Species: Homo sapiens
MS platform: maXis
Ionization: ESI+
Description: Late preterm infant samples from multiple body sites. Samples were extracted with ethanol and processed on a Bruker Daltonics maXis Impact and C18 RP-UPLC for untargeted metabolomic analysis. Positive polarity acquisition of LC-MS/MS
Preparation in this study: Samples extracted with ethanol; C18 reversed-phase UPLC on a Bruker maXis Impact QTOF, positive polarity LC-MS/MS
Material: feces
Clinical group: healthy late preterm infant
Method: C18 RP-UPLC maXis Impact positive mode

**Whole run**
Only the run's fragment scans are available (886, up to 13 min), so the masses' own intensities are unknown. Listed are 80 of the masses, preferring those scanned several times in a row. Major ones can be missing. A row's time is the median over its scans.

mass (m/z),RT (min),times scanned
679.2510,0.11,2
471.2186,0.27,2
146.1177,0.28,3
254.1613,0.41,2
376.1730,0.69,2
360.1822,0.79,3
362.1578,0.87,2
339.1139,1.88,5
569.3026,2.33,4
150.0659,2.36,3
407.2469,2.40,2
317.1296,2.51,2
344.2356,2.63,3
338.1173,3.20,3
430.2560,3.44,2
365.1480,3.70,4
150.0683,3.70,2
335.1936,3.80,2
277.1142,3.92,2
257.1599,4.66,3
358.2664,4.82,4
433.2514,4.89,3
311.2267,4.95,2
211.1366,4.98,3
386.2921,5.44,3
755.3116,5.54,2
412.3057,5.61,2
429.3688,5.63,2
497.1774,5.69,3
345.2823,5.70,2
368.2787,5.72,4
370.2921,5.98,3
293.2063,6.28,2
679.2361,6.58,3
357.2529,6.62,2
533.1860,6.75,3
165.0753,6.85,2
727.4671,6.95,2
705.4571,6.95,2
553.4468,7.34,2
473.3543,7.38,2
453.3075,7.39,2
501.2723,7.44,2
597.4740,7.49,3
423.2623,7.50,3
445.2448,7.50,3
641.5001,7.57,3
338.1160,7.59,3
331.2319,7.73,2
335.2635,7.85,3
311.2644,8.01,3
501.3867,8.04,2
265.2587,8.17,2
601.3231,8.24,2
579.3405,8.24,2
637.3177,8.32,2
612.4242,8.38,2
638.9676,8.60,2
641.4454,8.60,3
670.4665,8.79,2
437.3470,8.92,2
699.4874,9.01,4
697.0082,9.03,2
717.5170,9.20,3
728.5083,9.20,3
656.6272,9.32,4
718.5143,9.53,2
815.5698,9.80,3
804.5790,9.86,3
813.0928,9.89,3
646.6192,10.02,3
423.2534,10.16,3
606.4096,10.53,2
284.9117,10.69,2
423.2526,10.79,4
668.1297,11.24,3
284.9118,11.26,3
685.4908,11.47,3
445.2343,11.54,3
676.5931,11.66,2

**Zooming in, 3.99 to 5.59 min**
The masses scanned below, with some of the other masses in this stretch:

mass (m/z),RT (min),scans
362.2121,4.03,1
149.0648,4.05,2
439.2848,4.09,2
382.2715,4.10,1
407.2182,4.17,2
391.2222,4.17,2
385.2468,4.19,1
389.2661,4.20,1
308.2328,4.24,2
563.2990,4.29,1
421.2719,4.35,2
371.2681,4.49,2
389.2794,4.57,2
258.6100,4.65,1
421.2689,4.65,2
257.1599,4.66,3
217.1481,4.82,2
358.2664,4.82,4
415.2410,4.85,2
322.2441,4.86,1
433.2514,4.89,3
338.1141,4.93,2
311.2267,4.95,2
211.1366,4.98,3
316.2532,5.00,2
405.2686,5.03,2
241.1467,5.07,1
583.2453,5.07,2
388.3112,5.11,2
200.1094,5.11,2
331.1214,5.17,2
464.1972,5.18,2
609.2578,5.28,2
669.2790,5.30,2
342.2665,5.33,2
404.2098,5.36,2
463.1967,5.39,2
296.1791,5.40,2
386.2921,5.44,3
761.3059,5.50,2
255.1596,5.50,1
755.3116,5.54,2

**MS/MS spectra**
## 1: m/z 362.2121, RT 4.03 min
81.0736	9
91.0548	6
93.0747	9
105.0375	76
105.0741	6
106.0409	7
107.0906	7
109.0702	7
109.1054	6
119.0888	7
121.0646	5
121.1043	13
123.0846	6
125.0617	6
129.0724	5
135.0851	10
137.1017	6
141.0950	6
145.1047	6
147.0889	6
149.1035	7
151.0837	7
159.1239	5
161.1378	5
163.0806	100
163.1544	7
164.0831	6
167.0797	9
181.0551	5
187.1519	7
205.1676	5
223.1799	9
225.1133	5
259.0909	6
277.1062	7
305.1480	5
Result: Low-mass fragments fit 163.1544 C6H19N4O+, 125.0617 C7H9O2+.

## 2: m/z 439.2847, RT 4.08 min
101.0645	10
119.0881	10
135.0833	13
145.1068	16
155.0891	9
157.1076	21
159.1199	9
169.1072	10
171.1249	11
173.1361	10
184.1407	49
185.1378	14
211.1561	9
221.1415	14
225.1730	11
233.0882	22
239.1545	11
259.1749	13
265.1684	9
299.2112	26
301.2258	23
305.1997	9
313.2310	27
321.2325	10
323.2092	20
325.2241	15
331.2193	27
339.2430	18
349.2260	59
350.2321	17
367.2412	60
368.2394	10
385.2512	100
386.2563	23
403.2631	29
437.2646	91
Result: Losses from the precursor: 2 H2O to 403.2631, 3 H2O to 385.2512.

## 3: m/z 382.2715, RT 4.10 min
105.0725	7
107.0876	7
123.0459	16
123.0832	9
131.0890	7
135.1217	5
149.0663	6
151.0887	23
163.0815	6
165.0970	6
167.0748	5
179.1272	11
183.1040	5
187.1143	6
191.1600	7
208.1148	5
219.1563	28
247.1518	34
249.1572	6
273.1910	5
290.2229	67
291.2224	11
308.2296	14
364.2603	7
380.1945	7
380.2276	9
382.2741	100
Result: Losses from the precursor: H2O to 364.2603. Low-mass fragments fit 107.0876 C8H11+.

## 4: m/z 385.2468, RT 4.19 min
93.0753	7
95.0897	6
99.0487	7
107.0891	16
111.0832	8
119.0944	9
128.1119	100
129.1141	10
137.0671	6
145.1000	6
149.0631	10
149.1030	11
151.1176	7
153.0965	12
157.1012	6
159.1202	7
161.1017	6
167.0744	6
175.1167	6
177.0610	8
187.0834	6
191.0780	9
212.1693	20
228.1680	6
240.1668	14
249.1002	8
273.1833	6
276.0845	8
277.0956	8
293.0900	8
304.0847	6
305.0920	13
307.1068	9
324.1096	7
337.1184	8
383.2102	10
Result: Tentative composition C18H33N4O5+. A better scan would help confirm this. Much of the strong signal is not assigned to this ion.

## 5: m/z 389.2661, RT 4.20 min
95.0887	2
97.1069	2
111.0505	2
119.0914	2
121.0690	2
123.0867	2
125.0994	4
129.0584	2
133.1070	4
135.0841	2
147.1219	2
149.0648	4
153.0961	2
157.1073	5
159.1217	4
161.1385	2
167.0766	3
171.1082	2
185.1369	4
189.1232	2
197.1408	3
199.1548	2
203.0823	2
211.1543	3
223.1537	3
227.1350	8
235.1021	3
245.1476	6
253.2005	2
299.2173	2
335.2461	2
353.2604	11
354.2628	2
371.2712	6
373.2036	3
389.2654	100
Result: Tentative composition C24H37O4+. A better scan would help confirm this.

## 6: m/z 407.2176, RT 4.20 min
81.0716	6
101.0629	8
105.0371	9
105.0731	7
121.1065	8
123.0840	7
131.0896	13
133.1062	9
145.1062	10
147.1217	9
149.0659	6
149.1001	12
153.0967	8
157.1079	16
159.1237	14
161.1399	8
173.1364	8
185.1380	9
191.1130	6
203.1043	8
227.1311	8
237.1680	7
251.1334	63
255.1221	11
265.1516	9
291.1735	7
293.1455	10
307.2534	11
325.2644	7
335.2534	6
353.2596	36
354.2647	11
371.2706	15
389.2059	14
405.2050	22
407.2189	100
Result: Losses from the precursor: H2O to 389.2059. Low-mass fragments fit 161.1399 C6H17N4O+, 81.0716 C6H9+.

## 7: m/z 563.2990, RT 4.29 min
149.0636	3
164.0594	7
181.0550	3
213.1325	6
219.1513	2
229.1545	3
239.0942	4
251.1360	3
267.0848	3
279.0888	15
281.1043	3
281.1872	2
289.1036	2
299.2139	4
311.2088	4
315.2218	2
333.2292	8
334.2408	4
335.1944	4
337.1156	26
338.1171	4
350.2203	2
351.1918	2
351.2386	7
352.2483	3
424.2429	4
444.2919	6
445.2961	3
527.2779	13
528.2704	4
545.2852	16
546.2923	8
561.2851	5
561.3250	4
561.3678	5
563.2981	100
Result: Losses from the precursor: H2O to 545.2852, 2 H2O to 527.2779.

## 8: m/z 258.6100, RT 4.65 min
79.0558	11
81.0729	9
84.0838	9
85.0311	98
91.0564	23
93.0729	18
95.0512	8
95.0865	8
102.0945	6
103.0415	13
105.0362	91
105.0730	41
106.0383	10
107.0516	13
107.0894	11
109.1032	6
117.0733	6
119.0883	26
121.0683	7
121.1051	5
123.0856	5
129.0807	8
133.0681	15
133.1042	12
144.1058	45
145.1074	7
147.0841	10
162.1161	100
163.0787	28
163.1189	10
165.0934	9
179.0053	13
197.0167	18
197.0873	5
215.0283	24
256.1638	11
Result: No confident match or formula.

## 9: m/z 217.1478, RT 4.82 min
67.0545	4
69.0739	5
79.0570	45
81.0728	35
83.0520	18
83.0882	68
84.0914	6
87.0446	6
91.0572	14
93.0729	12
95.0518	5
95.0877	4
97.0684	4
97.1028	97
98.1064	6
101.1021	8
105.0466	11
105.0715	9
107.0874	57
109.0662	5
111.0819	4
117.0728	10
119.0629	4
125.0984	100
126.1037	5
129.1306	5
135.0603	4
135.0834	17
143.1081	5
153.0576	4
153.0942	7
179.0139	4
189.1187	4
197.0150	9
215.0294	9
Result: Low-mass fragments fit 125.0984 C8H13O+, 97.1028 C7H13+.

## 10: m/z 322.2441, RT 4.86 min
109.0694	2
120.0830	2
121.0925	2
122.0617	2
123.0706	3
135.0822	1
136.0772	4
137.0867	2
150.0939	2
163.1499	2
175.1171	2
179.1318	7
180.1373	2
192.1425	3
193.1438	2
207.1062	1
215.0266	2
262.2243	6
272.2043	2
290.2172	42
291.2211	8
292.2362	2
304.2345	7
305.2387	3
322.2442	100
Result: Losses from the precursor: H2O to 304.2345, CH4O to 290.2172, C2H4O2 to 262.2243.

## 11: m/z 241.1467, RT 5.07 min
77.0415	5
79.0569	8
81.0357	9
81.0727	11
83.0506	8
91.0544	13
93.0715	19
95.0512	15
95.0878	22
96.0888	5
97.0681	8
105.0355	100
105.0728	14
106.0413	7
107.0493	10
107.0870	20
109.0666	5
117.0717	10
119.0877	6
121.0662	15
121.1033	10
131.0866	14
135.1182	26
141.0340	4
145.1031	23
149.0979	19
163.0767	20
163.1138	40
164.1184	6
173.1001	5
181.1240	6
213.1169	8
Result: Losses from the precursor: C6H10O4 to 95.0878. Low-mass fragments fit 135.1182 C10H15+, 121.1033 C9H13+, 107.0870 C8H11+, 95.0512 C6H7O+, 93.0715 C7H9+, 81.0357 C5H5O+.

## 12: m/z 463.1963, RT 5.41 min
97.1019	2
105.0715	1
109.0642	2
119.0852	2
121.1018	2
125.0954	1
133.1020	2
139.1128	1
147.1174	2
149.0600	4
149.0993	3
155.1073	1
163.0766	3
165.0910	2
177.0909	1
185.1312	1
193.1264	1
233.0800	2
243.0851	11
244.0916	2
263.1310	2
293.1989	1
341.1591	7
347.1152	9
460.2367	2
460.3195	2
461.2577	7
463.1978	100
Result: C22H32NaO9+; most likely C22H32O9 as [M+Na]+. No structure assigned. A better scan would help confirm this. Estimated probability 0.78.
Fragment ions:
97.1019 C7H13+
105.0715 C8H9+
121.1018 C9H13+
133.1020 C10H13+
139.1128 C9H15O+
147.1174 C11H15+
149.0600 C9H9O2+
155.1073 C9H15O2+
163.0766 C10H11O2+
263.1310 C15H19O4+
293.1989 C14H29O6+
347.1152 C16H20NaO7+
463.1978 precursor

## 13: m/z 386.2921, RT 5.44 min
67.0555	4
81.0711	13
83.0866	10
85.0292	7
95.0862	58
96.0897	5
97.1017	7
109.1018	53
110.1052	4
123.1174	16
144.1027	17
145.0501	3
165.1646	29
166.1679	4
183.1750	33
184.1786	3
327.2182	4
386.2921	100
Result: C21H40NO5+; most likely C21H39NO5 as [M+H]+. No structure assigned. Estimated probability 0.85.
Fragment ions:
67.0555 C5H7+
81.0711 C6H9+
83.0866 C6H11+
85.0292 C4H5O2+
95.0862 C7H11+
97.1017 C7H13+
109.1018 C8H13+
123.1174 C9H15+
144.1027 C7H14NO2+
145.0501 C6H9O4+
165.1646 C12H21+
183.1750 C12H23O+
327.2182 C18H31O5+ (loss of C3H9N)
386.2921 precursor

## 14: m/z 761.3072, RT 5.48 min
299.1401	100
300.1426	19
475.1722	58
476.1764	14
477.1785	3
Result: Tentatively Bilirubin glucuronide, C=CC1=C(C)C(=Cc2[nH]c(Cc3[nH]c(C=C4NC(=O)C(C)=C4C=C)c(C)c3CCC(=O)O)c(CCC(=O)OC3OC(C(=O)O)C(O)C(O)C3O)c2C)NC1=O or a related isomer (C39H44N4O12, [M+H]+). Estimated probability 0.53. Likely class: Tetrapyrroles and derivatives.
Possible structures for C39H44N4O12 [M+H]+ (probability):
0.23 Bilirubin glucuronide, C=CC1=C(C)C(=Cc2[nH]c(Cc3[nH]c(C=C4NC(=O)C(C)=C4C=C)c(C)c3CCC(=O)O)c(CCC(=O)OC3OC(C(=O)O)C(O)C(O)C3O)c2C)NC1=O
0.21 mono(glucosyluronic acid)bilirubin, C=CC1=C(C)C(=Cc2[nH]c(Cc3[nH]c(C=C4NC(=O)C(C)=C4C=C)c(C)c3CCC(=O)OC3OC(C(=O)O)C(O)C(O)C3O)c(CCC(=O)O)c2C)NC1=O
0.03 C=CC1=C(C)C(=Cc2[nH]c(Cc3[nH]c(C=C4NC(=O)C(C)=C4C=C)c(C)c3CCC(=O)O)c(CCC(=O)OC3C(O)C(O)OC(C(=O)O)C3O)c2C)NC1=O
0.03 C=CC1=C(C)C(=Cc2[nH]c(Cc3[nH]c(C=C4NC(=O)C(C)=C4C=C)c(C)c3CCC(=O)O)c(CCC(=O)OC3C(O)OC(C(=O)O)C(O)C3O)c2C)NC1=O
0.50 none of these
Fragment ions:
299.1401 C17H19N2O3+

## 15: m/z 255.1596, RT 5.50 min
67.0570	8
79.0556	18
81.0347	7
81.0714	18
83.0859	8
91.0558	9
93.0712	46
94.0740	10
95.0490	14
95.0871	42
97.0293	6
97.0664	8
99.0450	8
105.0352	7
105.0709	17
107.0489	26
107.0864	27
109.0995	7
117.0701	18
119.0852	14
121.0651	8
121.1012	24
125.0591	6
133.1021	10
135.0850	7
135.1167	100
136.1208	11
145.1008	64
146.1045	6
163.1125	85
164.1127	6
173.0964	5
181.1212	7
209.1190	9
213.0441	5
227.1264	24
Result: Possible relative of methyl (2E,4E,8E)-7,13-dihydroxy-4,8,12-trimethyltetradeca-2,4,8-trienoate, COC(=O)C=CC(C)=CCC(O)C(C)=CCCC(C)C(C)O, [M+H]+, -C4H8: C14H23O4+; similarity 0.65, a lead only. Candidate ion formulas, none certain: C14H23O4+, score 0.70; C15H19N4+, score 0.15. The first would be C14H22O4 as [M+H]+. If C14H23O4+: assigned product ions: 227.1264 C12H19O4+, 209.1190 C12H17O3+, 181.1212 C11H17O2+, 173.0964 C12H13O+, 163.1125 C11H15O+, 145.1008 C11H13+, 135.1167 C10H15+, 133.1021 C10H13+, 125.0591 C7H9O2+, 121.1012 C9H13+, 121.0651 C8H9O+, 119.0852 C9H11+, 117.0701 C9H9+, 107.0864 C8H11+, 107.0489 C7H7O+, 105.0709 C8H9+, 105.0352 C7H5O+, 99.0450 C5H7O2+, 97.0664 C6H9O+, 97.0293 C5H5O2+, 95.0871 C7H11+, 95.0490 C6H7O+, 93.0712 C7H9+, 91.0558 C7H7+, 83.0859 C6H11+, 81.0714 C6H9+, 81.0347 C5H5O+, 79.0556 C6H7+.

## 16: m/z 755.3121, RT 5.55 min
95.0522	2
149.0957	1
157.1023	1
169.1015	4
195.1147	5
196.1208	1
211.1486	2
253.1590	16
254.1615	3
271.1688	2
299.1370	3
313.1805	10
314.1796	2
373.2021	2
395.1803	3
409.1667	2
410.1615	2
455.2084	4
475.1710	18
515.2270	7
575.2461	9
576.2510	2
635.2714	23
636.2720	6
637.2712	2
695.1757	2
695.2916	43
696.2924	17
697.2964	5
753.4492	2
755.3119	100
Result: Tentative composition C34H52NaO17+. Estimated probability 0.67.
Fragment ions:
169.1015 C13H13+
299.1370 C11H23O9+
475.1710 C17H31O15+
575.2461 C28H40NaO11+
695.2916 C32H48NaO15+ (loss of C2H4O2)
755.3119 precursor

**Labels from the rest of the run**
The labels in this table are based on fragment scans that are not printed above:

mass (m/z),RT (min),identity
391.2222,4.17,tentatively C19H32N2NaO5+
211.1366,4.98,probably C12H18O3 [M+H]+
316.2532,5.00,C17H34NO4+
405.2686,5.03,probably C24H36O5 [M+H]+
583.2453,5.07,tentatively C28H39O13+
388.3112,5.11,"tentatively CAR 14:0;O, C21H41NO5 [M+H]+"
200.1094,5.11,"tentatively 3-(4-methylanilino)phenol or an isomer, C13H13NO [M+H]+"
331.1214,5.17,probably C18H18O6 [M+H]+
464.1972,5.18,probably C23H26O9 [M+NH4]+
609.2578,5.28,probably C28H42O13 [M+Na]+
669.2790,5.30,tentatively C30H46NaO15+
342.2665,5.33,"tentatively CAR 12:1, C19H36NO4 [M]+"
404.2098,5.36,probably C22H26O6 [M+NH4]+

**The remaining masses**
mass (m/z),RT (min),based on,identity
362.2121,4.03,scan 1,no label
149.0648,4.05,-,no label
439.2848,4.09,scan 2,no label
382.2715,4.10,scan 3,no label
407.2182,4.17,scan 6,no label
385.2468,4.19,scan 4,tentatively C18H33N4O5+ (the spectrum may be mixed)
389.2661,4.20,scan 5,tentatively C24H37O4+
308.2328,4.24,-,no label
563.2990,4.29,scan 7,no label
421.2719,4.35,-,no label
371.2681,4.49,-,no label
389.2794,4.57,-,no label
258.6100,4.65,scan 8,no label
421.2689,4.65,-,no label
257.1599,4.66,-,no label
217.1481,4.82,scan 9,no label
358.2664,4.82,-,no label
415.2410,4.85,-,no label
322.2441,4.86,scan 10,no label
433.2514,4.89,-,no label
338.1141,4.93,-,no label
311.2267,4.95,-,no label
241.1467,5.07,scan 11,no label
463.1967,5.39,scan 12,probably C22H32O9 [M+Na]+
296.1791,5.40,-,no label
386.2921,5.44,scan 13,probably C21H39NO5 [M+H]+
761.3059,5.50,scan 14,"tentatively Bilirubin glucuronide or an isomer, C39H44N4O12 [M+H]+"
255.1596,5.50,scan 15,no label
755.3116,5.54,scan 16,tentatively C34H52NaO17+